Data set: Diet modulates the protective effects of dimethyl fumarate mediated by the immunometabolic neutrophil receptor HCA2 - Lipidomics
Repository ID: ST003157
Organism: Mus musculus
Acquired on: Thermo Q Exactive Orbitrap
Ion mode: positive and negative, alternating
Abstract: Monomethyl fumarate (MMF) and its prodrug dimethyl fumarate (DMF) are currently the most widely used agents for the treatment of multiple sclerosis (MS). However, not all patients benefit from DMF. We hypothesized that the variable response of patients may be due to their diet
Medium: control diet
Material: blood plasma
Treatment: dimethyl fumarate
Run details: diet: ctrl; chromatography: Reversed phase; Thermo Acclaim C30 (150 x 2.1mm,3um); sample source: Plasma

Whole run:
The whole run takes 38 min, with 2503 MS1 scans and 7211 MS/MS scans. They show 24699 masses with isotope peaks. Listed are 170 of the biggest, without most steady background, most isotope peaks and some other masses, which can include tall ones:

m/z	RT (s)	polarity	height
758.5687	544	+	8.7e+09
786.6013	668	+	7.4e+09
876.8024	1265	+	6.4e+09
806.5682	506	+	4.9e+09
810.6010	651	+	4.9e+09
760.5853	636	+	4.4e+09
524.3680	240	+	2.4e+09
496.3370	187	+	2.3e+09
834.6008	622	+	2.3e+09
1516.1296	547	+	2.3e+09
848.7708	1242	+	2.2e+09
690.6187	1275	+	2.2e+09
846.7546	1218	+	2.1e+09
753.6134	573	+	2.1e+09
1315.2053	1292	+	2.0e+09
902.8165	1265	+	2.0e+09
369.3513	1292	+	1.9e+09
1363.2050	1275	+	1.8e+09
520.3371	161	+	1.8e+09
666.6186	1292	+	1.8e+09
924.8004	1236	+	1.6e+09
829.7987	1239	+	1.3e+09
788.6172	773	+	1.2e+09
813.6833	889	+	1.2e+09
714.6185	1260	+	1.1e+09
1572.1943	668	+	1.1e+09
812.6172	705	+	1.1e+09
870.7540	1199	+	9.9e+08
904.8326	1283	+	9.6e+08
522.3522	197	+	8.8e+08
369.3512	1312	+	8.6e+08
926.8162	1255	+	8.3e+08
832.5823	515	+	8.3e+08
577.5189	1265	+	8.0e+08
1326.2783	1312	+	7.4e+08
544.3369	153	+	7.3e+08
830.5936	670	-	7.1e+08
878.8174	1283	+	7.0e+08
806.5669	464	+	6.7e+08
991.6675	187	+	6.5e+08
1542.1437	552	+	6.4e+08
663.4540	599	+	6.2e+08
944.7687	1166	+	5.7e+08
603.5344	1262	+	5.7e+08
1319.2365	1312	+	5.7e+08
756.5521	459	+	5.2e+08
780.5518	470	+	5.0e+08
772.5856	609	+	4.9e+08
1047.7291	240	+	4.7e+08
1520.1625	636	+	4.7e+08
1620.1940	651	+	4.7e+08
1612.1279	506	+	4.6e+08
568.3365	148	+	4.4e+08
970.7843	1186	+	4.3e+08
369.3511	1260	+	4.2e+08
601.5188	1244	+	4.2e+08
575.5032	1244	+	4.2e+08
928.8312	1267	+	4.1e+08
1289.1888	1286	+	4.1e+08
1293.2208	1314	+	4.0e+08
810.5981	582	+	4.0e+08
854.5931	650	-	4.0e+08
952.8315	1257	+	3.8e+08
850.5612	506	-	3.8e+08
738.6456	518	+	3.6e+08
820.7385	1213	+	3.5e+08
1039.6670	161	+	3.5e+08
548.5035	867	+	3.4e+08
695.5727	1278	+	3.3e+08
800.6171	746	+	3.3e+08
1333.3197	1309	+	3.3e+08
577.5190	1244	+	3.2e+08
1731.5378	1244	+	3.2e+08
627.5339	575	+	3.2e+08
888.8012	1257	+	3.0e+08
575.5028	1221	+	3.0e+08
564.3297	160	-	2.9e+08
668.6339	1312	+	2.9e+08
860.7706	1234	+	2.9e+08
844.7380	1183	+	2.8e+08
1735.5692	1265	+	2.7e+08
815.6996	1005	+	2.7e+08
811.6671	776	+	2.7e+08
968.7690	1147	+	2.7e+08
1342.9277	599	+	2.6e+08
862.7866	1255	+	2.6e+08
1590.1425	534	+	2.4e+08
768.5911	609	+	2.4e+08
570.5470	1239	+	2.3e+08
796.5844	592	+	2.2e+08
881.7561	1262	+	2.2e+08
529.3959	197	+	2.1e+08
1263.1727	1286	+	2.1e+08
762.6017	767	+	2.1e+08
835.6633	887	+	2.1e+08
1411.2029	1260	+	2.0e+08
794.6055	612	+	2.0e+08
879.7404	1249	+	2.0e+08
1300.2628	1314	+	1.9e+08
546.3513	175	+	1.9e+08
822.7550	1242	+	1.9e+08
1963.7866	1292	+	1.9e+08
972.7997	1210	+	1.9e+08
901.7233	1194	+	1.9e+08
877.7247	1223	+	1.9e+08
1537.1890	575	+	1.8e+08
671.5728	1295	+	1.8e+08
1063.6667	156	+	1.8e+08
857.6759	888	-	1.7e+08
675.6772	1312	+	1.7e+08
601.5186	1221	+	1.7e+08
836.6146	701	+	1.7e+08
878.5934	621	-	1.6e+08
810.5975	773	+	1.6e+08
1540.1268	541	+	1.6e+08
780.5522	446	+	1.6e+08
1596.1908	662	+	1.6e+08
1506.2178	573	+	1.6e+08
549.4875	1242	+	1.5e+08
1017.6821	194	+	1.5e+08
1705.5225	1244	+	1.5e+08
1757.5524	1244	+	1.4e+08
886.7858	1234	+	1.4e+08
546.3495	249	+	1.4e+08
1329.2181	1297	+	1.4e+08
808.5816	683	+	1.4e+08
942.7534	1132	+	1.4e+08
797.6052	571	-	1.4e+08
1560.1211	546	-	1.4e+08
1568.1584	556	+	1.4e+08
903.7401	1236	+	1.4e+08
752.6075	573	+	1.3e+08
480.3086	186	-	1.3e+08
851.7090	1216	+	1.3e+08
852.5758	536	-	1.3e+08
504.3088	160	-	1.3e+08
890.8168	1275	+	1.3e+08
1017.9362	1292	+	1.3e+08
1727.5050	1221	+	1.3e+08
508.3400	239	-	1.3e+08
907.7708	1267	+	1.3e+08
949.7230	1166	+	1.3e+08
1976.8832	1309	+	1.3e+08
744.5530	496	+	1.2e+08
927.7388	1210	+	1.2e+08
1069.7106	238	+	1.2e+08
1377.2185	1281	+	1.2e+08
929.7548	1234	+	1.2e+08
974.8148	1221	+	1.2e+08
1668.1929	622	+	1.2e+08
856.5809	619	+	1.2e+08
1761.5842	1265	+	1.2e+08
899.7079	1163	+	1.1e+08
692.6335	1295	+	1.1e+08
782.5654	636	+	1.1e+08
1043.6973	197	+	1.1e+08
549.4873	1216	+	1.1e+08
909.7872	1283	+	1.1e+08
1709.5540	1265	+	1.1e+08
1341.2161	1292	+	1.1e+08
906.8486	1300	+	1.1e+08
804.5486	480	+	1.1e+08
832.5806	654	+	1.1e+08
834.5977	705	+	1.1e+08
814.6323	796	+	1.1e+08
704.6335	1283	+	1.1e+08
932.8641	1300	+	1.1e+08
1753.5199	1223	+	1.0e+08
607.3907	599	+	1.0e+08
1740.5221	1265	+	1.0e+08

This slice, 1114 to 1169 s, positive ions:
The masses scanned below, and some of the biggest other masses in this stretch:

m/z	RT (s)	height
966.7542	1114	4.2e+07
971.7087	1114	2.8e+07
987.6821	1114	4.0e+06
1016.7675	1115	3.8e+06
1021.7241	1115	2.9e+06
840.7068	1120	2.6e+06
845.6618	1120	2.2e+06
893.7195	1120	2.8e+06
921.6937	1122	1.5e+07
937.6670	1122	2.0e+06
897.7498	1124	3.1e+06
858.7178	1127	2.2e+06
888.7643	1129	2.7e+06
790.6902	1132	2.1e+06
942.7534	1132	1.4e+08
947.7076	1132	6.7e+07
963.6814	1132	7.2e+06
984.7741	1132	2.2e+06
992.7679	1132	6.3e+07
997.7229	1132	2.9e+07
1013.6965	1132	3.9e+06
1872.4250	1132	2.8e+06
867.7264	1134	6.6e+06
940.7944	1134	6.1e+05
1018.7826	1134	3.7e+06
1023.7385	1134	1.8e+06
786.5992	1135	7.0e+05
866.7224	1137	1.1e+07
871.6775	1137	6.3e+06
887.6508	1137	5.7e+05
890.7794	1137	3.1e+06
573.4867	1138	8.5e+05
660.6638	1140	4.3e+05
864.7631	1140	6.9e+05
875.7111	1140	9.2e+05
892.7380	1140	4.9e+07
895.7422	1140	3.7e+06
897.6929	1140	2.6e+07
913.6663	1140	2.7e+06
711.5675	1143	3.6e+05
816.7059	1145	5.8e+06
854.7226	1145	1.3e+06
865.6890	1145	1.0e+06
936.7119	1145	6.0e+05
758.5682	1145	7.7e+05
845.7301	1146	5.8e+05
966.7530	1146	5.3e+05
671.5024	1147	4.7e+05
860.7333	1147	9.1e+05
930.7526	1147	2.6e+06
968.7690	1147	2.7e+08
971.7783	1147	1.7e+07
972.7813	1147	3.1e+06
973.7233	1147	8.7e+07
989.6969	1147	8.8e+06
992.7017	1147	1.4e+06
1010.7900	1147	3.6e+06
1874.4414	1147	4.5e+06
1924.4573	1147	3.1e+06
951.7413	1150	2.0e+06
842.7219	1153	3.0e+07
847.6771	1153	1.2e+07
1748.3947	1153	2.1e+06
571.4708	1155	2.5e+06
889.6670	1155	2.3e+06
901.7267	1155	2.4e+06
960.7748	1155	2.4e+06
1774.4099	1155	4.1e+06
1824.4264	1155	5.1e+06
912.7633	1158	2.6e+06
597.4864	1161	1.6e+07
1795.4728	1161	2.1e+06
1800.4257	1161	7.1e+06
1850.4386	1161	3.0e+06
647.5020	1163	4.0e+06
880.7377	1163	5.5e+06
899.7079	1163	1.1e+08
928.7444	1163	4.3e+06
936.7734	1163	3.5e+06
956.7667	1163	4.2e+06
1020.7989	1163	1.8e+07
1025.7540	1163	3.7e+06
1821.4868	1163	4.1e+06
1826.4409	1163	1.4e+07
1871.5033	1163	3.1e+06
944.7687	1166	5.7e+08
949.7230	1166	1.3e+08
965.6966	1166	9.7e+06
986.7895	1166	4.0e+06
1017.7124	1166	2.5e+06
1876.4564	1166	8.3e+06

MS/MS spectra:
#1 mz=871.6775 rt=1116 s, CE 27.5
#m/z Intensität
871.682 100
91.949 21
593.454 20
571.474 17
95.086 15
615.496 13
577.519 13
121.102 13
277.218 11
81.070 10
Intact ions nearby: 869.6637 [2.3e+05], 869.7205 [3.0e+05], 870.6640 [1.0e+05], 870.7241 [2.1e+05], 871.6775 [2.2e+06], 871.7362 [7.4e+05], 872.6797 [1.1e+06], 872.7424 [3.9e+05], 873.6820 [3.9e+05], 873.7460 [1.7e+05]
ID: The ion is C55H92NaO6+. A better scan would help confirm this.

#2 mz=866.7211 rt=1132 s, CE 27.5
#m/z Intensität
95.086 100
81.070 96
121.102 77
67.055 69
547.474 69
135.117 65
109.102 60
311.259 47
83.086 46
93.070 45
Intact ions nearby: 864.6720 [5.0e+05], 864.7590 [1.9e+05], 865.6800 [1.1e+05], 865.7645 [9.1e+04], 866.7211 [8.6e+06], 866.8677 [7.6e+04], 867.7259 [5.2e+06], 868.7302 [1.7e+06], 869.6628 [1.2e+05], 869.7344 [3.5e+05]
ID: This mass peaks at the same time as that of scan 1, and the two masses fit one molecule, C55H92O6, as [M+Na]+ there and [M+NH4]+ here. The ion is then C55H96NO6+.

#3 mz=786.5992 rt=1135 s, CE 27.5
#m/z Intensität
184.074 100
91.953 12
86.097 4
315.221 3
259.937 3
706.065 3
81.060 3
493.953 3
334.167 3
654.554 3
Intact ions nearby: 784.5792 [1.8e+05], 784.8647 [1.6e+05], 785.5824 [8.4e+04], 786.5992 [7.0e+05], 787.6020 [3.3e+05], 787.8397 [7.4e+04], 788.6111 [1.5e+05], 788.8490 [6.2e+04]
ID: [M+H]+ of PC 36:2, C44H84NO8P (rule-based lipid annotation).

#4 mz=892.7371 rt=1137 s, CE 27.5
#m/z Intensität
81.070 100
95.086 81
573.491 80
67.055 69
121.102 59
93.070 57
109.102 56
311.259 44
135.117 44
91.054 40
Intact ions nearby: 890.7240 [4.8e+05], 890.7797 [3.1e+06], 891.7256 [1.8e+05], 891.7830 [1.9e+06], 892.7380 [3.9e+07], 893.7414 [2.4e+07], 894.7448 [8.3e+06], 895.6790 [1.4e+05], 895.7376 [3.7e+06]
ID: Likely formula C57H94O6 ([M+NH4]+, ion C57H98NO6+). Class: Glycerolipids.

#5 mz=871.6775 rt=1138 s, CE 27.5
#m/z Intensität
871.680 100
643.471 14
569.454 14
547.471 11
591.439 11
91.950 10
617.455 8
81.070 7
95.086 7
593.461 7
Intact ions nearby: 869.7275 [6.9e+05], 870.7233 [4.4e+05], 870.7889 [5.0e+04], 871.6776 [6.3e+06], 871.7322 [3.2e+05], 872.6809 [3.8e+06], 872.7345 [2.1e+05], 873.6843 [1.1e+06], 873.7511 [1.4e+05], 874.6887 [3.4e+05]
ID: Tentative composition C55H92NaO6+.

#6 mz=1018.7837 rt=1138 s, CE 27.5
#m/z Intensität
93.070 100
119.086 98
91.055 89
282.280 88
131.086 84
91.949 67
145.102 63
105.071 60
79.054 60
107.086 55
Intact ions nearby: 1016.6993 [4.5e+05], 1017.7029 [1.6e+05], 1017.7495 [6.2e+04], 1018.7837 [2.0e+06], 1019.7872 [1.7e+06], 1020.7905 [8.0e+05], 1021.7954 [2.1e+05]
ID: The ion is C67H104NO6+. Class: Glycerolipids. A better scan would help confirm this.

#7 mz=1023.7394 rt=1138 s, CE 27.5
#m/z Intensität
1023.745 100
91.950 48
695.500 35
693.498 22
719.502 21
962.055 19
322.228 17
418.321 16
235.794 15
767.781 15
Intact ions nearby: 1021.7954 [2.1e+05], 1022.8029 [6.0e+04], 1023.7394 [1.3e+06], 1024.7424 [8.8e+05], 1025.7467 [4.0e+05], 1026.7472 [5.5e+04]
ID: The ion is C67H100NaO6+. Class: Glycerolipids. Another ion of the same compound would help confirm this.

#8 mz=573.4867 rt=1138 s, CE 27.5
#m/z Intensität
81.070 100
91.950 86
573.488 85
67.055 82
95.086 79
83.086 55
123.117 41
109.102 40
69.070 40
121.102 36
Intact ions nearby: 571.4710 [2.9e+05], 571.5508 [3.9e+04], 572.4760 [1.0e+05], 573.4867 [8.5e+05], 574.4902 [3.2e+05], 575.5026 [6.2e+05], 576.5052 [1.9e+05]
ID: Small ions: 123.117 C9H15+, 95.086 C7H11+, 83.086 C6H11+, 81.070 C6H9+, 67.055 C5H7+.

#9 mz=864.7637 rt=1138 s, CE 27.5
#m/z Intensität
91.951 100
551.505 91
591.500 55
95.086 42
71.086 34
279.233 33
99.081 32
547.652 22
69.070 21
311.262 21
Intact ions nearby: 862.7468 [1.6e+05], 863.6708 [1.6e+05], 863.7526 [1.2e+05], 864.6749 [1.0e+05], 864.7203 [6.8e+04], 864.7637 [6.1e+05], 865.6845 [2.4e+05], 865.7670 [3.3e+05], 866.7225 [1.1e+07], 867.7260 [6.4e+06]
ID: Tentative composition C53H102NO7+. The call may need more than this one scan.

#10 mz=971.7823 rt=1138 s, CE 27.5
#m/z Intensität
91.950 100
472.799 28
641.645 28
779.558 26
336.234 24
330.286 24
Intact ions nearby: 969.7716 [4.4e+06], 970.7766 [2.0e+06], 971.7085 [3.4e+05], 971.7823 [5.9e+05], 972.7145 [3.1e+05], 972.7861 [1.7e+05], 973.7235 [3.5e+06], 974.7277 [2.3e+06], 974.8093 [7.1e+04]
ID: Tentative composition C62H103N2O6+. Another ion of the same compound would help confirm this. Much of the strong signal is not assigned to this ion.

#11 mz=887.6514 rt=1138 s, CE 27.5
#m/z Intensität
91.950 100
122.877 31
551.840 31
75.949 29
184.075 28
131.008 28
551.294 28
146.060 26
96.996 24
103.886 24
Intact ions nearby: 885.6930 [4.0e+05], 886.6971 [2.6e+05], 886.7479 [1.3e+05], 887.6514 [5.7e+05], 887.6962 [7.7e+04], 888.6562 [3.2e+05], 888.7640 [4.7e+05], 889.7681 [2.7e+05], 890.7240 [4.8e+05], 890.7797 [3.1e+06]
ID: This mass peaks at the same time as that of scan 1, and together they fit one molecule, C55H92O6, as [M+Na]+ there and [M+K]+ here. The ion is then C55H92KO6+.

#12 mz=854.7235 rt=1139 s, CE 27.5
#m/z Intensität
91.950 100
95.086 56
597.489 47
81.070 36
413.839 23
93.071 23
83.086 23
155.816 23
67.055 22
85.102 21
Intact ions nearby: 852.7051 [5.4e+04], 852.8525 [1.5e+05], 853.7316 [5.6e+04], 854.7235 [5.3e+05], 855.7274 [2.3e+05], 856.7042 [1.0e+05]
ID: Fragment formulas: 597.489 C39H65O4+, 95.086 C7H11+, 81.070 C6H9+. Tentative composition C54H96NO6+.

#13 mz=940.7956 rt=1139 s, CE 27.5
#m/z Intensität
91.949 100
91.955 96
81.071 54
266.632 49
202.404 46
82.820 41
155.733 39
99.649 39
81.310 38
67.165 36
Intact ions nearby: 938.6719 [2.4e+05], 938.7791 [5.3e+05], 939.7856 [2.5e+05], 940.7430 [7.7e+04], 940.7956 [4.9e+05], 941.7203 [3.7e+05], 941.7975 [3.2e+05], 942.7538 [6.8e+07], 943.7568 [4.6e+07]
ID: Tentative composition C59H106NO7+. Much of the strong signal is not assigned to this ion.

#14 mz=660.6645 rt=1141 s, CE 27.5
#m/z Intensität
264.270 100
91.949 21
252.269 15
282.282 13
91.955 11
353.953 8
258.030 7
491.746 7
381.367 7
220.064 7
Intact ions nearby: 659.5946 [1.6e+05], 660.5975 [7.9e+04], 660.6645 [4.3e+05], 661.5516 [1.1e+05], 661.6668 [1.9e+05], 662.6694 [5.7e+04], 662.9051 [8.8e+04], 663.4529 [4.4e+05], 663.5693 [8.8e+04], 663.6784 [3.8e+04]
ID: Assigned ions: 282.282 C18H36NO+, 264.270 C18H34N+, 252.269 C17H34N+. ceramide; Cer 18:1;O2/26:0; C44H87NO3; [M+H-H2O]+.

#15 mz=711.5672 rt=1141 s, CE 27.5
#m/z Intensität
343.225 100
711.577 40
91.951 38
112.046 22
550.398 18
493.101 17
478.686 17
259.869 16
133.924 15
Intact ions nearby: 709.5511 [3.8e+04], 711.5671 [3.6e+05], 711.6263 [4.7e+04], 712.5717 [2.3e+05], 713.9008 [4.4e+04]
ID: Tentative composition C47H76NaO3+. A better scan would help confirm this. Much of the strong signal is not assigned to this ion.

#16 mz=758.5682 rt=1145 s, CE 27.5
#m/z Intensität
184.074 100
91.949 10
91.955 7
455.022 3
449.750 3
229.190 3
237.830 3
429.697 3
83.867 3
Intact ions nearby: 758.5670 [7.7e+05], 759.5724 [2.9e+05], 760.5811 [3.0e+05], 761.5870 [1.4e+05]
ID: PC 34:2, C42H80NO8P, [M+H]+; phosphatidylcholine by its class-specific fragments.

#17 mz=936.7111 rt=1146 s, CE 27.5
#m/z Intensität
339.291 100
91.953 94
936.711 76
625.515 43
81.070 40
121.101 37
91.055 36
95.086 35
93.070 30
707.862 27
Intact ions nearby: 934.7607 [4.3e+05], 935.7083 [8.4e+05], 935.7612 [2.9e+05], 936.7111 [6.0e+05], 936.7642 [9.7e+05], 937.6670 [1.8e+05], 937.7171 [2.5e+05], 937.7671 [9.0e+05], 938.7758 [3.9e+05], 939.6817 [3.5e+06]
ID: Tentative composition C59H95NNaO6+. Another ion of the same compound would help confirm this. The spectrum may be mixed.

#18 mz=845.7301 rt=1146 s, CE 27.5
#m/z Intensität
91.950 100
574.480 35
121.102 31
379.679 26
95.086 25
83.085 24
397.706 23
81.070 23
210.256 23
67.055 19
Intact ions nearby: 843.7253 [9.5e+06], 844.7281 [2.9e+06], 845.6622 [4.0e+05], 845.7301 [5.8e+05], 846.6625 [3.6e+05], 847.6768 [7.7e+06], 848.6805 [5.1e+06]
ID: Small ions: 121.102 C9H13+, 95.086 C7H11+, 83.085 C6H11+, 81.070 C6H9+, 67.055 C5H7+.

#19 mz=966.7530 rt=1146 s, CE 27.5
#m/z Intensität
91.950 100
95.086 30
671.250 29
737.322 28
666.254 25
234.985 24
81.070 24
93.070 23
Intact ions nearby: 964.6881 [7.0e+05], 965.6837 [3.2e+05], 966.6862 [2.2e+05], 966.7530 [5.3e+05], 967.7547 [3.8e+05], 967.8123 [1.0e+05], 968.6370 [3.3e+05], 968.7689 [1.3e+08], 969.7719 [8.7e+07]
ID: Tentative composition C63H100NO6+. A better scan would help confirm this. Much of the strong signal is not assigned to this ion.

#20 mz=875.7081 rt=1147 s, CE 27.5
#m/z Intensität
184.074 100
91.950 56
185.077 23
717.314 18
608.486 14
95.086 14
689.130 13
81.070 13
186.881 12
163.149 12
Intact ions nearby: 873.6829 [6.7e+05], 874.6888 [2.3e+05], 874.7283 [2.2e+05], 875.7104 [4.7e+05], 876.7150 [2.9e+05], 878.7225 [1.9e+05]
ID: Appears at about the same time as scan 4, and together they fit one molecule, C57H94O6, as [M+NH4]+ there and [M+H]+ here. From this scan alone: Small ions: 163.149 C12H19+, 95.086 C7H11+, 81.070 C6H9+.

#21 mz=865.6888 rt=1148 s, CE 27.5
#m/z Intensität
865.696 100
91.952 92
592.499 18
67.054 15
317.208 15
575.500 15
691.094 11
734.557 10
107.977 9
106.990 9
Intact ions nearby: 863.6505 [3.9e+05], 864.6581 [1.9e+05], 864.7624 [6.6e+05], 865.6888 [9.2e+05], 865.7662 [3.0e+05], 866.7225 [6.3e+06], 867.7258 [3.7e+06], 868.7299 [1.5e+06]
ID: Tentative composition C53H94NaO7+. Another ion of the same compound would help confirm this.

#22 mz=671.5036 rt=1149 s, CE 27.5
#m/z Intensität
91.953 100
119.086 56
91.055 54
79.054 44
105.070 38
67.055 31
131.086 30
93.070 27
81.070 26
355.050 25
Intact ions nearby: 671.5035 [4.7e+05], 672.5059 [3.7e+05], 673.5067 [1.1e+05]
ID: Tentative composition C45H67O4+. A better scan would help confirm this.

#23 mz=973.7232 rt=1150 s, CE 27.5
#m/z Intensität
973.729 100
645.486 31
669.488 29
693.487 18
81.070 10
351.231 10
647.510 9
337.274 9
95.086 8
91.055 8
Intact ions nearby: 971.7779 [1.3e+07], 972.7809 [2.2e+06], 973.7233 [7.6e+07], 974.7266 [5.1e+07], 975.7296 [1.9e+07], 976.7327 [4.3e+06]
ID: Likely formula C63H98O6 ([M+Na]+, ion C63H98NaO6+). Class: Glycerolipids.

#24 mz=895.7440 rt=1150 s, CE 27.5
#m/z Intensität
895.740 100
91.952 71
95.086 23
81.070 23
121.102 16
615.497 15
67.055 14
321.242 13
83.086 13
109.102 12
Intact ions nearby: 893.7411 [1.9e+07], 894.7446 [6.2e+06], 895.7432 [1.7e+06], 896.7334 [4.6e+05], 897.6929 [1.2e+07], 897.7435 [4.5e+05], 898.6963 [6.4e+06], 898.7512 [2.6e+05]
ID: Small ions: 121.102 C9H13+, 95.086 C7H11+, 83.086 C6H11+, 81.070 C6H9+, 67.055 C5H7+.

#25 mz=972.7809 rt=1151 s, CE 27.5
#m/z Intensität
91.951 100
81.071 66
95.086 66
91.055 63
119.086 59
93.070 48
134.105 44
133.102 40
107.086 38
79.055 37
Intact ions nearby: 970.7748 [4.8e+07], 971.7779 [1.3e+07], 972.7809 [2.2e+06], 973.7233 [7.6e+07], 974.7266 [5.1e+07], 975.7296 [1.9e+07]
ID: Small ions: 119.086 C9H11+, 95.086 C7H11+, 93.070 C7H9+, 91.055 C7H7+, 81.071 C6H9+.

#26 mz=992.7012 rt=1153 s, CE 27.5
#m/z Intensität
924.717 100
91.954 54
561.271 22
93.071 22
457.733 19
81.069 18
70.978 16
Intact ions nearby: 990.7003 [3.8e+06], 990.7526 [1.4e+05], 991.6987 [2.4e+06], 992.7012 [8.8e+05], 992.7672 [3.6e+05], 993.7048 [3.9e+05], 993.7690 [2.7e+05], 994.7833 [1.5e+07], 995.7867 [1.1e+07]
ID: Tentative composition C56H98NO13+.

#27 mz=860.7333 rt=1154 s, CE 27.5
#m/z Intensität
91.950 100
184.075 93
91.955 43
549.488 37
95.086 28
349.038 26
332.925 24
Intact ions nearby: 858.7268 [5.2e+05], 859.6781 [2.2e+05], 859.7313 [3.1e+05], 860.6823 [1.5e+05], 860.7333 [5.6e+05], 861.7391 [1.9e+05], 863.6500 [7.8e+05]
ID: Tentative composition C50H101NO7P+. What was isolated is the M+2 isotope of that ion.

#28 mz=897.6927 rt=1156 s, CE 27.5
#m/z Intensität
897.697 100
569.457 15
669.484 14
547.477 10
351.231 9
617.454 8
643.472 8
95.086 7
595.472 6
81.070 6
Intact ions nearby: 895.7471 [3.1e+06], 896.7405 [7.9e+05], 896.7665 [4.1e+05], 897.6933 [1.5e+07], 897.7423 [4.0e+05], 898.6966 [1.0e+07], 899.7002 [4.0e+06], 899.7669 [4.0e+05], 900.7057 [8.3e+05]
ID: This mass peaks at the same time as that of scan 4, and together they fit one molecule, C57H94O6, as [M+NH4]+ there and [M+Na]+ here. That would make the ion C57H94NaO6+.

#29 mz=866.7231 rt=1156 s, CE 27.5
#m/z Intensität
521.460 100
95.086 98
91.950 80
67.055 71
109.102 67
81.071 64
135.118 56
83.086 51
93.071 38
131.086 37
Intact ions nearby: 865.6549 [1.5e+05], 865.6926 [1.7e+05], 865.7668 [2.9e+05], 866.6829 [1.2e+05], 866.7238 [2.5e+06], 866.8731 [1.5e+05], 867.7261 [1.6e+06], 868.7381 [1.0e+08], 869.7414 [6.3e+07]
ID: This mass peaks at the same time as that of scan 1, and the two masses fit one molecule, C55H92O6, as [M+Na]+ there and [M+NH4]+ here. That would make the ion C55H96NO6+.

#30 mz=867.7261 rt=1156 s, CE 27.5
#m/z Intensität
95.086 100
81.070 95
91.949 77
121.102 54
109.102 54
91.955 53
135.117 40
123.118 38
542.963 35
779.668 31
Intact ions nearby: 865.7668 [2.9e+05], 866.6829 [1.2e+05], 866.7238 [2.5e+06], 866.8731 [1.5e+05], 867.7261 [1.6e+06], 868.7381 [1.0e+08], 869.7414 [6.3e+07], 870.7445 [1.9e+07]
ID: Tentative composition C55H96NO6+.

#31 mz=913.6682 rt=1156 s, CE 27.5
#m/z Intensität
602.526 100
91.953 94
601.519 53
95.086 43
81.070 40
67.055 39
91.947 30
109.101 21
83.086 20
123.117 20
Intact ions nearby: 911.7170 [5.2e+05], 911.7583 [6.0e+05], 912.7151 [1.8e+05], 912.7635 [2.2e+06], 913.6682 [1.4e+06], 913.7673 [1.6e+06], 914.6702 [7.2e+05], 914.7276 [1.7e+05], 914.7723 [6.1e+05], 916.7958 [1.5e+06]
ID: This mass peaks at the same time as that of scan 4, and the two masses fit one molecule, C57H94O6, as [M+NH4]+ there and [M+K]+ here. So this ion is probably C57H94KO6+.

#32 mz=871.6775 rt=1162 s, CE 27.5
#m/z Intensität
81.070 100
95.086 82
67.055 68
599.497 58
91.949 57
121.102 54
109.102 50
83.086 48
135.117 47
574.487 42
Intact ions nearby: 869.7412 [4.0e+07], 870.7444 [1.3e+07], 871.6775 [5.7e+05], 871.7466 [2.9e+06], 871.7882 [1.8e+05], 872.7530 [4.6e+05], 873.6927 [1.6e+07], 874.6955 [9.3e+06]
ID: Comes out with scan 29, and the two masses fit one molecule, C55H92O6, as [M+NH4]+ there and [M+Na]+ here. So this ion is probably C55H92NaO6+.

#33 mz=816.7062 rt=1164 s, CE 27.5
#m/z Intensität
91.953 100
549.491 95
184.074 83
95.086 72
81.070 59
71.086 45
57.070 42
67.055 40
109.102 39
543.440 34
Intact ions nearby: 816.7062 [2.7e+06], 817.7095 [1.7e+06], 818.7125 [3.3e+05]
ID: Peaks explained: 549.491 C35H65O4+, 95.086 C7H11+, 81.070 C6H9+. triacylglycerol; TG 48:4; C51H90O6; [M+NH4]+.

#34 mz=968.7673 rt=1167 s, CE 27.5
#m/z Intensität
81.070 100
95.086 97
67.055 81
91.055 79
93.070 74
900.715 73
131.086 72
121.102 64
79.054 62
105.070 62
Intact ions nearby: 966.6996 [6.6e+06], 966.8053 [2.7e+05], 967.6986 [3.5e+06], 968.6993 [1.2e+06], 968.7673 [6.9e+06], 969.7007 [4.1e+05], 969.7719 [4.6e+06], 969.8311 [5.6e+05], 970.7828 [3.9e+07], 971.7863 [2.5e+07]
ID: This mass peaks at the same time as that of scan 23, and the two masses fit one molecule, C63H98O6, as [M+Na]+ there and [M+NH4]+ here. That would make the ion C63H102NO6+.

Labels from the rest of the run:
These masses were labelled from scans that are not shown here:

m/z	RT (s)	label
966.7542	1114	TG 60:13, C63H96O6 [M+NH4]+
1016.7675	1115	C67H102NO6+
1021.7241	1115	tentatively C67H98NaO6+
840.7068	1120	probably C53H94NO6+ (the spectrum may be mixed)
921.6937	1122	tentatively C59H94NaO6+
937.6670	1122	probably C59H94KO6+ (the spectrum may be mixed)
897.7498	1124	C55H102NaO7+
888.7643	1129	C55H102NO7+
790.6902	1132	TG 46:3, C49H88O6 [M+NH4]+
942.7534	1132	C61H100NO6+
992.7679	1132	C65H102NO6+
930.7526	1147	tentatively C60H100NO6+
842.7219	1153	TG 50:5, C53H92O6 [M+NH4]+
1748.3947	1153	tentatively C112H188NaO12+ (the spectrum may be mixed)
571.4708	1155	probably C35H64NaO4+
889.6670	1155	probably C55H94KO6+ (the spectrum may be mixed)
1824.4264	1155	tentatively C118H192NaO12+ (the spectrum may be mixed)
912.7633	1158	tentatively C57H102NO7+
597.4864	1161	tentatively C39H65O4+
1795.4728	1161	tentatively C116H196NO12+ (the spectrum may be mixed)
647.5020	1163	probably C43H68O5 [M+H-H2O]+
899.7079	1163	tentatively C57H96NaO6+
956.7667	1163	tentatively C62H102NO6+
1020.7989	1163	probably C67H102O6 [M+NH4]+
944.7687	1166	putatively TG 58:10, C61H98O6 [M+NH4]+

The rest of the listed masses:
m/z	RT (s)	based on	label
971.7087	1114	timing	probably [M+Na]+ of the molecule that gives 966.7542 (TG 60:13)
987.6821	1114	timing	probably [M+K]+ of the molecule that gives 966.7542 (TG 60:13)
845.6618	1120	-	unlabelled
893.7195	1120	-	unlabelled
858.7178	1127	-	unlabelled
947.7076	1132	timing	probably [M+Na]+ of the molecule that gives 942.7534 (C61H96O6)
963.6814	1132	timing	probably [M+K]+ of the molecule that gives 942.7534 (C61H96O6)
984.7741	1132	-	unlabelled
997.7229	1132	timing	probably [M+Na]+ of the molecule that gives 992.7679 (C65H98O6)
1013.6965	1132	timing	probably [M+K]+ of the molecule that gives 992.7679 (C65H98O6)
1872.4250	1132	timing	probably [2M+Na]+ of the molecule that gives 942.7534 (C61H96O6)
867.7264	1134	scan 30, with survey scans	probably an isotope peak of 866.7224
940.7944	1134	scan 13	tentatively C59H106NO7+ (the spectrum may be mixed)
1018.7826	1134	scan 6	probably C67H104NO6+
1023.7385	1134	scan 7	probably C67H100NaO6+
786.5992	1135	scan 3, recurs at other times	PC 36:2, C44H84NO8P [M+H]+ (perhaps background, or a peak's tail)
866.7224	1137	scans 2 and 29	probably C55H92O6 [M+NH4]+
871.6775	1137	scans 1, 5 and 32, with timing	probably [M+Na]+ of the molecule that gives 866.7224 (C55H92O6)
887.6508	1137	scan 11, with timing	probably [M+K]+ of the molecule that gives 866.7224 (C55H92O6)
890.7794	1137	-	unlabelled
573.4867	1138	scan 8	unlabelled
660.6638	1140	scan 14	Cer 18:1;O2/26:0, C44H87NO3 [M+H-H2O]+
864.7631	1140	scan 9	tentatively C53H102NO7+
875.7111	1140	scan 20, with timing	probably [M+H]+ of the molecule that gives 892.7380 (C57H94O6)
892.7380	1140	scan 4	probably C57H94O6 [M+NH4]+
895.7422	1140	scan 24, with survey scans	probably an isotope peak of 892.7380
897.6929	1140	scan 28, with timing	probably [M+Na]+ of the molecule that gives 892.7380 (C57H94O6)
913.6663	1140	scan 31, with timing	probably [M+K]+ of the molecule that gives 892.7380 (C57H94O6)
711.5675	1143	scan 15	tentatively C47H76NaO3+ (the spectrum may be mixed)
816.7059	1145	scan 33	TG 48:4, C51H90O6 [M+NH4]+
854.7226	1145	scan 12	tentatively C54H96NO6+
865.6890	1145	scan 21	tentatively C53H94NaO7+
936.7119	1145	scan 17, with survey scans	probably an isotope peak of 935.7082, and not the ion that its scan alone suggests
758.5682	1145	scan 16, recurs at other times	PC 34:2, C42H80NO8P [M+H]+ (perhaps background, or a peak's tail)
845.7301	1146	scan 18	unlabelled
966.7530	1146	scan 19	tentatively C63H100NO6+ (the spectrum may be mixed)
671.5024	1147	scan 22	tentatively C45H67O4+
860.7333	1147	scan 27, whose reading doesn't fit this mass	unlabelled
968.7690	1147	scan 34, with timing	probably [M+NH4]+ of the molecule that gives 973.7233 (C63H98O6)
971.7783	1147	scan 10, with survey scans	probably an isotope peak of 968.7690, and not the ion that its scan alone suggests
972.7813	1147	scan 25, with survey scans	probably an isotope peak of 968.7690
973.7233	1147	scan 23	probably C63H98O6 [M+Na]+
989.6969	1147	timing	probably [M+K]+ of the molecule that gives 973.7233 (C63H98O6)
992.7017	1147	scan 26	tentatively C56H98NO13+
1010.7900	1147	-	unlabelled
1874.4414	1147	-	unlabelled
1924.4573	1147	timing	probably [2M+Na]+ of the molecule that gives 973.7233 (C63H98O6)
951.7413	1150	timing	probably [M+H]+ of the molecule that gives 973.7233 (C63H98O6)
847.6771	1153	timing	probably [M+Na]+ of the molecule that gives 842.7219 (TG 50:5)
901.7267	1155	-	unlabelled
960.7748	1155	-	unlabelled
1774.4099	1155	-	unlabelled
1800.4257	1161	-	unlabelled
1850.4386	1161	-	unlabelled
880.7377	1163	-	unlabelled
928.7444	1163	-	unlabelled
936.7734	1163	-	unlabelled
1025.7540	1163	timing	probably [M+Na]+ of the molecule that gives 1020.7989 (C67H102O6)
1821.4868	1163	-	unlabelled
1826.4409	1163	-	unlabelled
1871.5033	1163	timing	probably [2M+NH4]+ of the molecule that gives 944.7687 (putatively TG 58:10)
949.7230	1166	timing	probably [M+Na]+ of the molecule that gives 944.7687 (putatively TG 58:10)
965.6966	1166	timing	probably [M+K]+ of the molecule that gives 944.7687 (putatively TG 58:10)
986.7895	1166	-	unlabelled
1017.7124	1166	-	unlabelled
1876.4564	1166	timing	probably [2M+Na]+ of the molecule that gives 944.7687 (putatively TG 58:10)

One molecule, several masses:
- At 1114 s, 3 masses probably come from one molecule, TG 60:13 (C63H96O6): 966.7542 [M+NH4]+, 971.7087 [M+Na]+ and 987.6821 [M+K]+.
- At 1132 s, 4 masses probably come from one molecule, C61H96O6: 942.7534 [M+NH4]+, 947.7076 [M+Na]+, 963.6814 [M+K]+ and 1872.4250 [2M+Na]+.
- At 1132 s, 3 masses probably come from one molecule, C65H98O6: 992.7679 [M+NH4]+, 997.7229 [M+Na]+ and 1013.6965 [M+K]+.
- At 1137 s, 3 masses probably come from one molecule, C55H92O6: 866.7224 [M+NH4]+, 871.6775 [M+Na]+ and 887.6508 [M+K]+.
- At 1140 s, 4 masses probably come from one molecule, C57H94O6: 892.7380 [M+NH4]+, 875.7111 [M+H]+, 897.6929 [M+Na]+ and 913.6663 [M+K]+.
- At 1147 s, 5 masses probably come from one molecule, C63H98O6: 973.7233 [M+Na]+, 951.7413 [M+H]+, 968.7690 [M+NH4]+, 989.6969 [M+K]+ and 1924.4573 [2M+Na]+.
- At 1153 s, 2 masses probably come from one molecule, TG 50:5 (C53H92O6): 842.7219 [M+NH4]+ and 847.6771 [M+Na]+.
- At 1163 s, 2 masses probably come from one molecule, C67H102O6: 1020.7989 [M+NH4]+ and 1025.7540 [M+Na]+.
- At 1166 s, 5 masses probably come from one molecule, putatively TG 58:10 (C61H98O6): 944.7687 [M+NH4]+, 949.7230 [M+Na]+, 965.6966 [M+K]+, 1876.4564 [2M+Na]+ and 1871.5033 [2M+NH4]+.